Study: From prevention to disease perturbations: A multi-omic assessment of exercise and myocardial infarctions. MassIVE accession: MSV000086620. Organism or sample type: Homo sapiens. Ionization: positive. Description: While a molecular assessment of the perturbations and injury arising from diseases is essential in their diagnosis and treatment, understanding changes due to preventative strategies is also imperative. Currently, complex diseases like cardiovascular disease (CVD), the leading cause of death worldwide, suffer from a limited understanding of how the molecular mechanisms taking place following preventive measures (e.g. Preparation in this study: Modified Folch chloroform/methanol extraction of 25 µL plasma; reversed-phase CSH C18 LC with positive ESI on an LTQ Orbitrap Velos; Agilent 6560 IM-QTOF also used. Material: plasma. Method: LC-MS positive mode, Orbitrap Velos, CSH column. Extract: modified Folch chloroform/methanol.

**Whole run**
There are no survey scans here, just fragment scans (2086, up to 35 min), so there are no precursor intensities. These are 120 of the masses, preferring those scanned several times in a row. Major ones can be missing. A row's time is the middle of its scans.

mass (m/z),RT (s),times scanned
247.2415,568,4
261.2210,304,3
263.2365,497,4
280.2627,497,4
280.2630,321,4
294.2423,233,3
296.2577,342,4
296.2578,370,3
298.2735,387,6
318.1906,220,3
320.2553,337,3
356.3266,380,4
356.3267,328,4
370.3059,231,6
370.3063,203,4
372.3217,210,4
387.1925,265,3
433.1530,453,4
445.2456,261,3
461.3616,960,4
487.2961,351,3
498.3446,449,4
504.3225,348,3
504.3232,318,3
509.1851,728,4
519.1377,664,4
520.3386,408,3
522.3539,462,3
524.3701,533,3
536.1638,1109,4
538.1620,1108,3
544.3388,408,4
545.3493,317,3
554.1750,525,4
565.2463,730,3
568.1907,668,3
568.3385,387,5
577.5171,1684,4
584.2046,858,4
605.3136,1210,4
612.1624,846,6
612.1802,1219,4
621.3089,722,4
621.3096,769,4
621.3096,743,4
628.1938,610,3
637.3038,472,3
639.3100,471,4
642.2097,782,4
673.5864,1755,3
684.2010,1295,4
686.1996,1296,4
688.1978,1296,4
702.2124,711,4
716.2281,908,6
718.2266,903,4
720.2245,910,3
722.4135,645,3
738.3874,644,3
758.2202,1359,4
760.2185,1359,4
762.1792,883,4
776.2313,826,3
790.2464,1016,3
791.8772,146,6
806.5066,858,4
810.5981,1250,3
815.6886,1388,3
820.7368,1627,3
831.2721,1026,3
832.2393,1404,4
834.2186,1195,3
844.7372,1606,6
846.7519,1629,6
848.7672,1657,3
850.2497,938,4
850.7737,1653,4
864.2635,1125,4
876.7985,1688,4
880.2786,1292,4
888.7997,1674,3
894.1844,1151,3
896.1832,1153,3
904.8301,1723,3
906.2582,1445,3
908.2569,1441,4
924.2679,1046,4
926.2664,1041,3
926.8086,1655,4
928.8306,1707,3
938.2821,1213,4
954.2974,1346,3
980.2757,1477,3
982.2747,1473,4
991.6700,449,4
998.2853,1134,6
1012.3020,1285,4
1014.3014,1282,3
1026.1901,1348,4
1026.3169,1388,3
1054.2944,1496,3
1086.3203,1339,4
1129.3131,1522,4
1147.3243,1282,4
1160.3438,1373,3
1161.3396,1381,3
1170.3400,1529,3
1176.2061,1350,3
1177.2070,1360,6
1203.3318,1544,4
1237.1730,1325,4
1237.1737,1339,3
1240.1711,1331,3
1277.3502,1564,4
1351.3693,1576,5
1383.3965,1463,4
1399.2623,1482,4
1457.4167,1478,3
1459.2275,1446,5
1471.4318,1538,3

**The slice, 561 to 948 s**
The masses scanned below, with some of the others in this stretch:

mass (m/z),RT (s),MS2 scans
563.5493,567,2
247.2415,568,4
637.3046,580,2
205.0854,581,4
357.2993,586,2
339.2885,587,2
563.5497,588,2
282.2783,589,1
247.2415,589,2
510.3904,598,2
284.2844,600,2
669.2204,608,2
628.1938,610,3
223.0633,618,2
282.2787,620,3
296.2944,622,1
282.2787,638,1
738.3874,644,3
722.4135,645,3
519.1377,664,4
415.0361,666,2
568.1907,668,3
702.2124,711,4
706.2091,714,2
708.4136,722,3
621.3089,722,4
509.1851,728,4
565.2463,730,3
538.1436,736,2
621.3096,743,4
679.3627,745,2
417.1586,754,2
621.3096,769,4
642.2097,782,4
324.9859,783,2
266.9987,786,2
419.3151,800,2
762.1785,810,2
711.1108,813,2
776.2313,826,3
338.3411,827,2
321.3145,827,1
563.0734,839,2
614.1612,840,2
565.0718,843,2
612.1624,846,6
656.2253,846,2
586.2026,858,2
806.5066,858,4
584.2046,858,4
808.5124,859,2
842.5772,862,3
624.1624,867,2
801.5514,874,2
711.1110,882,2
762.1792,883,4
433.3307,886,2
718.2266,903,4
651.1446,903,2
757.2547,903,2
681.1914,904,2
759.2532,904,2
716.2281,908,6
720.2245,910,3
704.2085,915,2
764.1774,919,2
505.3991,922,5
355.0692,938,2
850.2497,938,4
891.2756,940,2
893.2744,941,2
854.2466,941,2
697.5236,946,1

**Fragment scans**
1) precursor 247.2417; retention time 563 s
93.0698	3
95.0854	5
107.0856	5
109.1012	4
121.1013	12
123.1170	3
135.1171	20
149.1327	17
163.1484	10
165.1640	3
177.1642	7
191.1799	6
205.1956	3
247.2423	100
The ion is C18H31+. May be an in-source fragment.
Annotated peaks:
  93.0698: C7H9+ loss of C11H22
  95.0854: C7H11+ loss of C11H20
  107.0856: C8H11+ loss of C10H20
  109.1012: C8H13+ loss of C10H18
  121.1013: C9H13+ loss of C9H18
  123.1170: C9H15+ loss of C9H16
  135.1171: C10H15+ loss of C8H16
  149.1327: C11H17+ loss of C7H14
  163.1484: C12H19+ loss of C6H12
  165.1640: C12H21+ loss of C6H10
  177.1642: C13H21+ loss of C5H10
  191.1799: C14H23+ loss of C4H8
  205.1956: C15H25+ loss of C3H6
  247.2423: C18H31+ precursor

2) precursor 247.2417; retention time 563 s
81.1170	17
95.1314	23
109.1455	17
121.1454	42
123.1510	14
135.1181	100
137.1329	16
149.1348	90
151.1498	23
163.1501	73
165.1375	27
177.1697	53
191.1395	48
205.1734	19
Tentative composition C18H31+. May be an in-source fragment. Much of the strong signal is not assigned to this ion.

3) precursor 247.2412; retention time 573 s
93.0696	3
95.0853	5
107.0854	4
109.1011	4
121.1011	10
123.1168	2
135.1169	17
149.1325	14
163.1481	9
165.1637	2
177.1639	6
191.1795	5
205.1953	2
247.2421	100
The ion is C18H31+. May be an in-source fragment.
Annotated peaks:
  93.0696: C7H9+ loss of C11H22
  95.0853: C7H11+ loss of C11H20
  107.0854: C8H11+ loss of C10H20
  109.1011: C8H13+ loss of C10H18
  121.1011: C9H13+ loss of C9H18
  123.1168: C9H15+ loss of C9H16
  135.1169: C10H15+ loss of C8H16
  149.1325: C11H17+ loss of C7H14
  163.1481: C12H19+ loss of C6H12
  165.1637: C12H21+ loss of C6H10
  177.1639: C13H21+ loss of C5H10
  191.1795: C14H23+ loss of C4H8
  205.1953: C15H25+ loss of C3H6
  247.2421: C18H31+ precursor

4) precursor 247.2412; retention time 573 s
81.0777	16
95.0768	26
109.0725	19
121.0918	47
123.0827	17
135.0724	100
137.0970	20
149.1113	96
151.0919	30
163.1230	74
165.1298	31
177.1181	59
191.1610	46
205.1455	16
The ion is C18H31+. A better scan would help confirm this. Much of the strong signal is not assigned to this ion.

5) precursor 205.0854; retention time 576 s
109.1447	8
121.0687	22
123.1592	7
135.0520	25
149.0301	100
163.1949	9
The ion is C12H13O3+. A better scan would help confirm this. Much of the strong signal is not assigned to this ion.

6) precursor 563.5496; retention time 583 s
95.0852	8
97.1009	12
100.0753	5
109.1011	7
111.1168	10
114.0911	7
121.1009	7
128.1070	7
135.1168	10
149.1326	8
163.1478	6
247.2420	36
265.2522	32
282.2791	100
The ion is C36H71N2O2+.
Annotated peaks:
  95.0852: C7H11+
  97.1009: C7H13+
  100.0753: C5H10NO+
  109.1011: C8H13+
  111.1168: C8H15+
  114.0911: C6H12NO+
  121.1009: C9H13+
  128.1070: C7H14NO+
  135.1168: C10H15+
  149.1326: C11H17+
  163.1478: C12H19+
  247.2420: C18H31+
  265.2522: C18H33O+
  282.2791: C18H36NO+

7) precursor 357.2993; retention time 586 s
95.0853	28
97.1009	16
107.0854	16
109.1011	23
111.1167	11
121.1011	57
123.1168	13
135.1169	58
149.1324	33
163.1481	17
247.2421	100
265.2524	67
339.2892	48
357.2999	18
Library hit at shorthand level: MG 18:1 | C21H40O4 | [M+H]+.
Annotated peaks:
  95.0853: C7H11+
  97.1009: C7H13+
  107.0854: C8H11+
  109.1011: C8H13+
  111.1167: C8H15+
  121.1011: C9H13+
  123.1168: C9H15+
  135.1169: C10H15+
  149.1324: C11H17+
  163.1481: C12H19+
  247.2421: C18H31+
  265.2524: C18H33O+ loss of C3H8O3
  339.2892: C21H39O3+ loss of H2O
  357.2999: C21H41O4+ precursor

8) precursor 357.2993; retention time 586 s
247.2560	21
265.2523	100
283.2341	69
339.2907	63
Tentatively the lipid MG 18:1 (C21H40O4, [M+H]+).

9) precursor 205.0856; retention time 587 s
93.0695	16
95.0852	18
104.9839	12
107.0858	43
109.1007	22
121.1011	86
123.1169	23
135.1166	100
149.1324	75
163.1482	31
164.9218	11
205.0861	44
The ion is C12H13O3+.

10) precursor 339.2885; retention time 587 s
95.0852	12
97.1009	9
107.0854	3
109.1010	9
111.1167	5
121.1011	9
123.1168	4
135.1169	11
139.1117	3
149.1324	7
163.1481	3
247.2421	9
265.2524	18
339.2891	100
Appears at about the same time as scan 7, and together they fit one molecule, C21H40O4, as [M+H]+ there and [M+H-H2O]+ here. That would make the ion C21H39O3+.
Annotated peaks:
  95.0852: C7H11+
  97.1009: C7H13+
  107.0854: C8H11+
  109.1010: C8H13+
  111.1167: C8H15+
  121.1011: C9H13+
  123.1168: C9H15+
  135.1169: C10H15+
  139.1117: C9H15O+
  149.1324: C11H17+ loss of C10H22O3
  163.1481: C12H19+ loss of C9H20O3
  247.2421: C18H31+ loss of C3H8O3
  265.2524: C18H33O+ loss of C3H6O2
  339.2891: C21H39O3+ precursor

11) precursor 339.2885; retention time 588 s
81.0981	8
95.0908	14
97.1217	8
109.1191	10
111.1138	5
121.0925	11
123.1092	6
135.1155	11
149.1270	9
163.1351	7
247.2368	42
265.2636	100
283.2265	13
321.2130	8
Comes out with scan 7, and the two masses fit one molecule, C21H40O4, as [M+H]+ there and [M+H-H2O]+ here. That would make the ion C21H39O3+.

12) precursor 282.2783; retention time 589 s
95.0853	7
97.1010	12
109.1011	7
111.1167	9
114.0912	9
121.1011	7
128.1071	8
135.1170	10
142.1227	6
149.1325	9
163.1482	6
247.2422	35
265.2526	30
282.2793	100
FA 18:1 amide, C18H35NO, [M+H]+ (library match).
Annotated peaks:
  95.0853: C7H11+ loss of C11H25NO
  97.1010: C7H13+ loss of C11H23NO
  109.1011: C8H13+ loss of C10H23NO
  111.1167: C8H15+ loss of C10H21NO
  114.0912: C6H12NO+ loss of C12H24
  121.1011: C9H13+
  128.1071: C7H14NO+ loss of C11H22
  135.1170: C10H15+
  142.1227: C8H16NO+ loss of C10H20
  149.1325: C11H17+
  247.2422: C18H31+ loss of H2O + NH3
  265.2526: C18H33O+ loss of NH3
  282.2793: C18H36NO+ precursor

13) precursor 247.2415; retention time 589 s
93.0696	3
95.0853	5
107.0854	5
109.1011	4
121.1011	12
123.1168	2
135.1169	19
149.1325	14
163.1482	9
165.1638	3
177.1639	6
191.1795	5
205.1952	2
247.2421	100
The ion is C18H31+. May be an in-source fragment.
Annotated peaks:
  93.0696: C7H9+ loss of C11H22
  95.0853: C7H11+ loss of C11H20
  107.0854: C8H11+ loss of C10H20
  109.1011: C8H13+ loss of C10H18
  121.1011: C9H13+ loss of C9H18
  123.1168: C9H15+ loss of C9H16
  135.1169: C10H15+ loss of C8H16
  149.1325: C11H17+ loss of C7H14
  163.1482: C12H19+ loss of C6H12
  165.1638: C12H21+ loss of C6H10
  177.1639: C13H21+ loss of C5H10
  191.1795: C14H23+ loss of C4H8
  205.1952: C15H25+ loss of C3H6
  247.2421: C18H31+ precursor

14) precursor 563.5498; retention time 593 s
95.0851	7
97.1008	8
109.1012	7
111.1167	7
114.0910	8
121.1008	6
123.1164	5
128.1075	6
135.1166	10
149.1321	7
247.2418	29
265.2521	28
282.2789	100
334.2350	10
The ion is C36H71N2O2+. Class: Fatty Acyls.
Annotated peaks:
  95.0851: C7H11+
  97.1008: C7H13+
  109.1012: C8H13+
  111.1167: C8H15+
  114.0910: C6H12NO+
  121.1008: C9H13+
  123.1164: C9H15+
  128.1075: C7H14NO+
  135.1166: C10H15+
  149.1321: C11H17+
  247.2418: C18H31+
  265.2521: C18H33O+
  282.2789: C18H36NO+

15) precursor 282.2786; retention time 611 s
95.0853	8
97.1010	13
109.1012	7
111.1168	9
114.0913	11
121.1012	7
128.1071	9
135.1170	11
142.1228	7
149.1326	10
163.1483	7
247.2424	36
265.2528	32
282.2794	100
C18H35NO, seen as [M+H]+: FA 18:1 amide.
Annotated peaks:
  95.0853: C7H11+ loss of C11H25NO
  97.1010: C7H13+ loss of C11H23NO
  109.1012: C8H13+ loss of C10H23NO
  111.1168: C8H15+ loss of C10H21NO
  114.0913: C6H12NO+ loss of C12H24
  121.1012: C9H13+
  128.1071: C7H14NO+ loss of C11H22
  135.1170: C10H15+
  142.1228: C8H16NO+ loss of C10H20
  149.1326: C11H17+
  247.2424: C18H31+ loss of H2O + NH3
  265.2528: C18H33O+ loss of NH3
  282.2794: C18H36NO+ precursor

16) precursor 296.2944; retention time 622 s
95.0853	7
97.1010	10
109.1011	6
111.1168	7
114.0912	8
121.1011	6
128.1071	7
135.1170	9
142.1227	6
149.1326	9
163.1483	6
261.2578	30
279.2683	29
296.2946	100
The ion is C19H38NO+.
Annotated peaks:
  95.0853: C7H11+
  97.1010: C7H13+ loss of C12H25NO
  109.1011: C8H13+ loss of C11H25NO
  111.1168: C8H15+ loss of C11H23NO
  114.0912: C6H12NO+ loss of C13H26
  121.1011: C9H13+
  128.1071: C7H14NO+ loss of C12H24
  135.1170: C10H15+
  142.1227: C8H16NO+ loss of C11H22
  149.1326: C11H17+
  261.2578: C19H33+ loss of H2O + NH3
  279.2683: C19H35O+ loss of NH3
  296.2946: C19H38NO+ precursor

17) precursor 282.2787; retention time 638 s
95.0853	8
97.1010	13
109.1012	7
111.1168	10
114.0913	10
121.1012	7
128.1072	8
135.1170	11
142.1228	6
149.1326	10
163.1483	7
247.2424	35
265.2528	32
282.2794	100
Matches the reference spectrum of FA 18:1 amide: C18H35NO, ion [M+H]+.
Annotated peaks:
  95.0853: C7H11+ loss of C11H25NO
  97.1010: C7H13+ loss of C11H23NO
  109.1012: C8H13+ loss of C10H23NO
  111.1168: C8H15+ loss of C10H21NO
  114.0913: C6H12NO+ loss of C12H24
  121.1012: C9H13+
  128.1072: C7H14NO+ loss of C11H22
  135.1170: C10H15+
  142.1228: C8H16NO+ loss of C10H20
  149.1326: C11H17+
  247.2424: C18H31+ loss of H2O + NH3
  265.2528: C18H33O+ loss of NH3
  282.2794: C18H36NO+ precursor

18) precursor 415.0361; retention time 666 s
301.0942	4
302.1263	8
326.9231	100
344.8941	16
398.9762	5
Reads as inorganic or metal-containing ion. A better scan would help confirm this.

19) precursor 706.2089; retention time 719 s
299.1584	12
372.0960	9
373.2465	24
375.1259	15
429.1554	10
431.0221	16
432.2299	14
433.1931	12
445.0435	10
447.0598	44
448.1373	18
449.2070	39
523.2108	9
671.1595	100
No confident formula. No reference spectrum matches.

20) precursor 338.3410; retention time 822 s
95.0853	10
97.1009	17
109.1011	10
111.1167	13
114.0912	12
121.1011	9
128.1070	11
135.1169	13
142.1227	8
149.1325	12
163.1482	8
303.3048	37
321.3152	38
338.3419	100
Lipid FA 22:1 amide (C22H43NO, [M+H]+), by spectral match.
Annotated peaks:
  97.1009: C7H13+
  109.1011: C8H13+
  111.1167: C8H15+
  114.0912: C6H12NO+
  121.1011: C9H13+
  128.1070: C7H14NO+
  135.1169: C10H15+
  142.1227: C8H16NO+ loss of C14H28
  149.1325: C11H17+
  163.1482: C12H19+
  303.3048: C22H39+ loss of H2O + NH3
  321.3152: C22H41O+ loss of NH3
  338.3419: C22H44NO+ precursor

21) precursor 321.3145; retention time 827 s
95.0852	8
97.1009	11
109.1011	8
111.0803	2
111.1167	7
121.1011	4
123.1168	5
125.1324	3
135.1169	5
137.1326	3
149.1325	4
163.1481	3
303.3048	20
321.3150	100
Comes out with scan 20, and the two masses fit one molecule, C22H43NO, as [M+H]+ there and [M+H-NH3]+ here. The ion is then C22H41O+.
Annotated peaks:
  95.0852: C7H11+
  97.1009: C7H13+
  109.1011: C8H13+
  111.0803: C7H11O+
  111.1167: C8H15+
  121.1011: C9H13+
  123.1168: C9H15+ loss of C13H26O
  125.1324: C9H17+ loss of C13H24O
  135.1169: C10H15+ loss of C12H26O
  137.1326: C10H17+ loss of C12H24O
  149.1325: C11H17+ loss of C11H24O
  163.1481: C12H19+ loss of C10H22O
  303.3048: C22H39+ loss of H2O
  321.3150: C22H41O+ precursor

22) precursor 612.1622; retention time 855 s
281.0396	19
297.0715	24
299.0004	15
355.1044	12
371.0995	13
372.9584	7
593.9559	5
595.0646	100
Reads as siloxane background ion. A better scan would help confirm this.

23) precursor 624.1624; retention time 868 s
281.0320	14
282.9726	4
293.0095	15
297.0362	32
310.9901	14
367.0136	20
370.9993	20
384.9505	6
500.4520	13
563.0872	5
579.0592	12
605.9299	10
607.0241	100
Reads as siloxane background ion. A better scan would help confirm this.

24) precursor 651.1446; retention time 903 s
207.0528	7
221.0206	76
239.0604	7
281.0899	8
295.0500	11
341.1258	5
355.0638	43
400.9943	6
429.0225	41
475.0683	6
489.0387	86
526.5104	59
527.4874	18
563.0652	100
Reads as siloxane background ion. A better scan would help confirm this.

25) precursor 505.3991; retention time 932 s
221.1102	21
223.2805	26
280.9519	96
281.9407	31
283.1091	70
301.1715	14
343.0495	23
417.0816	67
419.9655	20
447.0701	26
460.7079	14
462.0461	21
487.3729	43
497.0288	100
Reads as siloxane background ion. A better scan would help confirm this.

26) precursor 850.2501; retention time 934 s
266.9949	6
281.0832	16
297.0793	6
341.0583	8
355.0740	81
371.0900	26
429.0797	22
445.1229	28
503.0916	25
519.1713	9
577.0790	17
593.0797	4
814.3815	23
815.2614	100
Reads as siloxane background ion. A better scan would help confirm this.

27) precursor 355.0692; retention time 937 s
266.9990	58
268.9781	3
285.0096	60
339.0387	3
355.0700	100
Reads as siloxane background ion.

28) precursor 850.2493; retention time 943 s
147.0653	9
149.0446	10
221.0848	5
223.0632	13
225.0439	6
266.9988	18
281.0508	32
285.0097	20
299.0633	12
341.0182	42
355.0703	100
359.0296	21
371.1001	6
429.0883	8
Small ions: 149.0446 C5H9O5+, 147.0653 C6H11O4+. No confident formula. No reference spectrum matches.

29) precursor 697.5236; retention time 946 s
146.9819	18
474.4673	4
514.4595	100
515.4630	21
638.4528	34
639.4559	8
Lipid SM 32:1;O2 (C37H75N2O6P, [M+Na]+); chains and positions are not fixed.
Annotated peaks:
  146.9819: C2H5NaO4P+
  638.4528: C34H66NNaO6P+ loss of C3H9N

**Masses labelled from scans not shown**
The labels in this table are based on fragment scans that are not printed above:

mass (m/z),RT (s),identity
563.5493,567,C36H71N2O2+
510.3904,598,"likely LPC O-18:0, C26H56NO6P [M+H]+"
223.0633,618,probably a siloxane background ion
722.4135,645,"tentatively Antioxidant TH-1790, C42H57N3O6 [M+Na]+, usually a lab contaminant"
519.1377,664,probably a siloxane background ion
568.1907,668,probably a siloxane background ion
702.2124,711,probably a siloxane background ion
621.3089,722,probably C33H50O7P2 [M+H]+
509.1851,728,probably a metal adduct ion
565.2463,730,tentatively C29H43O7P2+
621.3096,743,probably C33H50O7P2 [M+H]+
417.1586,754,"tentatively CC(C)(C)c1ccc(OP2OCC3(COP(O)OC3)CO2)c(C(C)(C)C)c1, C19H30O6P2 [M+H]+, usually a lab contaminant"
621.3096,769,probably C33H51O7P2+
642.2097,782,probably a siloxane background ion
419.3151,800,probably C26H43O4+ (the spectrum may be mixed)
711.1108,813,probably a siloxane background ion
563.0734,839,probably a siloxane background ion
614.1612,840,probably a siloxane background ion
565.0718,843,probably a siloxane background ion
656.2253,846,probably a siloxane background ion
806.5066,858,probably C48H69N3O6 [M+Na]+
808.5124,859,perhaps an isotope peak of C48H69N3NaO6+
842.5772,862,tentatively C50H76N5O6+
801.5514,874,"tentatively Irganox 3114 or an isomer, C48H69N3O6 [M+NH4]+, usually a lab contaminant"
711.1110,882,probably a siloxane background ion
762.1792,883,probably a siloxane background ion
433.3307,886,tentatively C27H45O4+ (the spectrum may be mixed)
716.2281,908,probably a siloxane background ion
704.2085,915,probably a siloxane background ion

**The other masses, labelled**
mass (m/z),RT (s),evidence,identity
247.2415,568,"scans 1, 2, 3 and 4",C18H31+
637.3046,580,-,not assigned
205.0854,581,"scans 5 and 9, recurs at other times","probably C12H13O3+ (the spectrum may be mixed) (perhaps background, or a peak's tail)"
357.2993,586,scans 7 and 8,"putatively MG 18:1, C21H40O4 [M+H]+"
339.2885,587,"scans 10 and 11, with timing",probably [M+H-H2O]+ of the molecule that gives 357.2993 (putatively MG 18:1)
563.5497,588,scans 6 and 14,C36H71N2O2+
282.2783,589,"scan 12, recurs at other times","putatively FA 18:1 amide, C18H35NO [M+H]+, usually a lab contaminant (perhaps background, or a peak's tail)"
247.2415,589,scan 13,C18H31+
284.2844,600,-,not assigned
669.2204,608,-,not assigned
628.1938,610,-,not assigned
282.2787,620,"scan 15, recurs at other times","putatively FA 18:1 amide, C18H35NO [M+H]+, usually a lab contaminant (perhaps background, or a peak's tail)"
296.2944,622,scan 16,C19H38NO+
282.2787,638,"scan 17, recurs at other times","putatively FA 18:1 amide, C18H35NO [M+H]+, usually a lab contaminant (perhaps background, or a peak's tail)"
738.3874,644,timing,"probably [M+K]+ of the molecule that gives 722.4135 (tentatively Antioxidant TH-1790), usually a lab contaminant"
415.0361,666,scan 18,probably an inorganic or metal-containing ion
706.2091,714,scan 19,not assigned
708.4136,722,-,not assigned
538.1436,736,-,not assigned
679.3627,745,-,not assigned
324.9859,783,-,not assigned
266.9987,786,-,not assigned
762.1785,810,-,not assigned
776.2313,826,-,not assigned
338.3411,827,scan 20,"putatively FA 22:1 amide, C22H43NO [M+H]+, usually a lab contaminant"
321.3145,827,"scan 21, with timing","probably [M+H-NH3]+ of the molecule that gives 338.3411 (putatively FA 22:1 amide), usually a lab contaminant"
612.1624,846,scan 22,probably a siloxane background ion
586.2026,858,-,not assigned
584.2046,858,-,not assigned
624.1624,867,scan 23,probably a siloxane background ion
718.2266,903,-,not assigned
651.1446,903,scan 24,probably a siloxane background ion
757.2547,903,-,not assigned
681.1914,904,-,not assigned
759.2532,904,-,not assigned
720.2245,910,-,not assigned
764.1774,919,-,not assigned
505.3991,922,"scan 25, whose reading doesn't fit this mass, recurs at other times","not assigned (perhaps background, or a peak's tail)"
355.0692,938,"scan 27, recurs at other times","probably a siloxane background ion (perhaps background, or a peak's tail)"
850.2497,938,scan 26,probably a siloxane background ion
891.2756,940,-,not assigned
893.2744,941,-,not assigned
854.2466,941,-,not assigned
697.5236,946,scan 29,"SM 32:1;O2, C37H75N2O6P [M+Na]+"

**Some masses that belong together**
- At 586 s, 2 masses probably come from one molecule, putatively MG 18:1 (C21H40O4): 357.2993 [M+H]+ and 339.2885 [M+H-H2O]+.
- At 645 s, 2 masses probably come from one molecule, tentatively Antioxidant TH-1790 (C42H57N3O6), usually a lab contaminant: 722.4135 [M+Na]+ and 738.3874 [M+K]+.
- At 827 s, 2 masses probably come from one molecule, putatively FA 22:1 amide (C22H43NO), usually a lab contaminant: 338.3411 [M+H]+ and 321.3145 [M+H-NH3]+.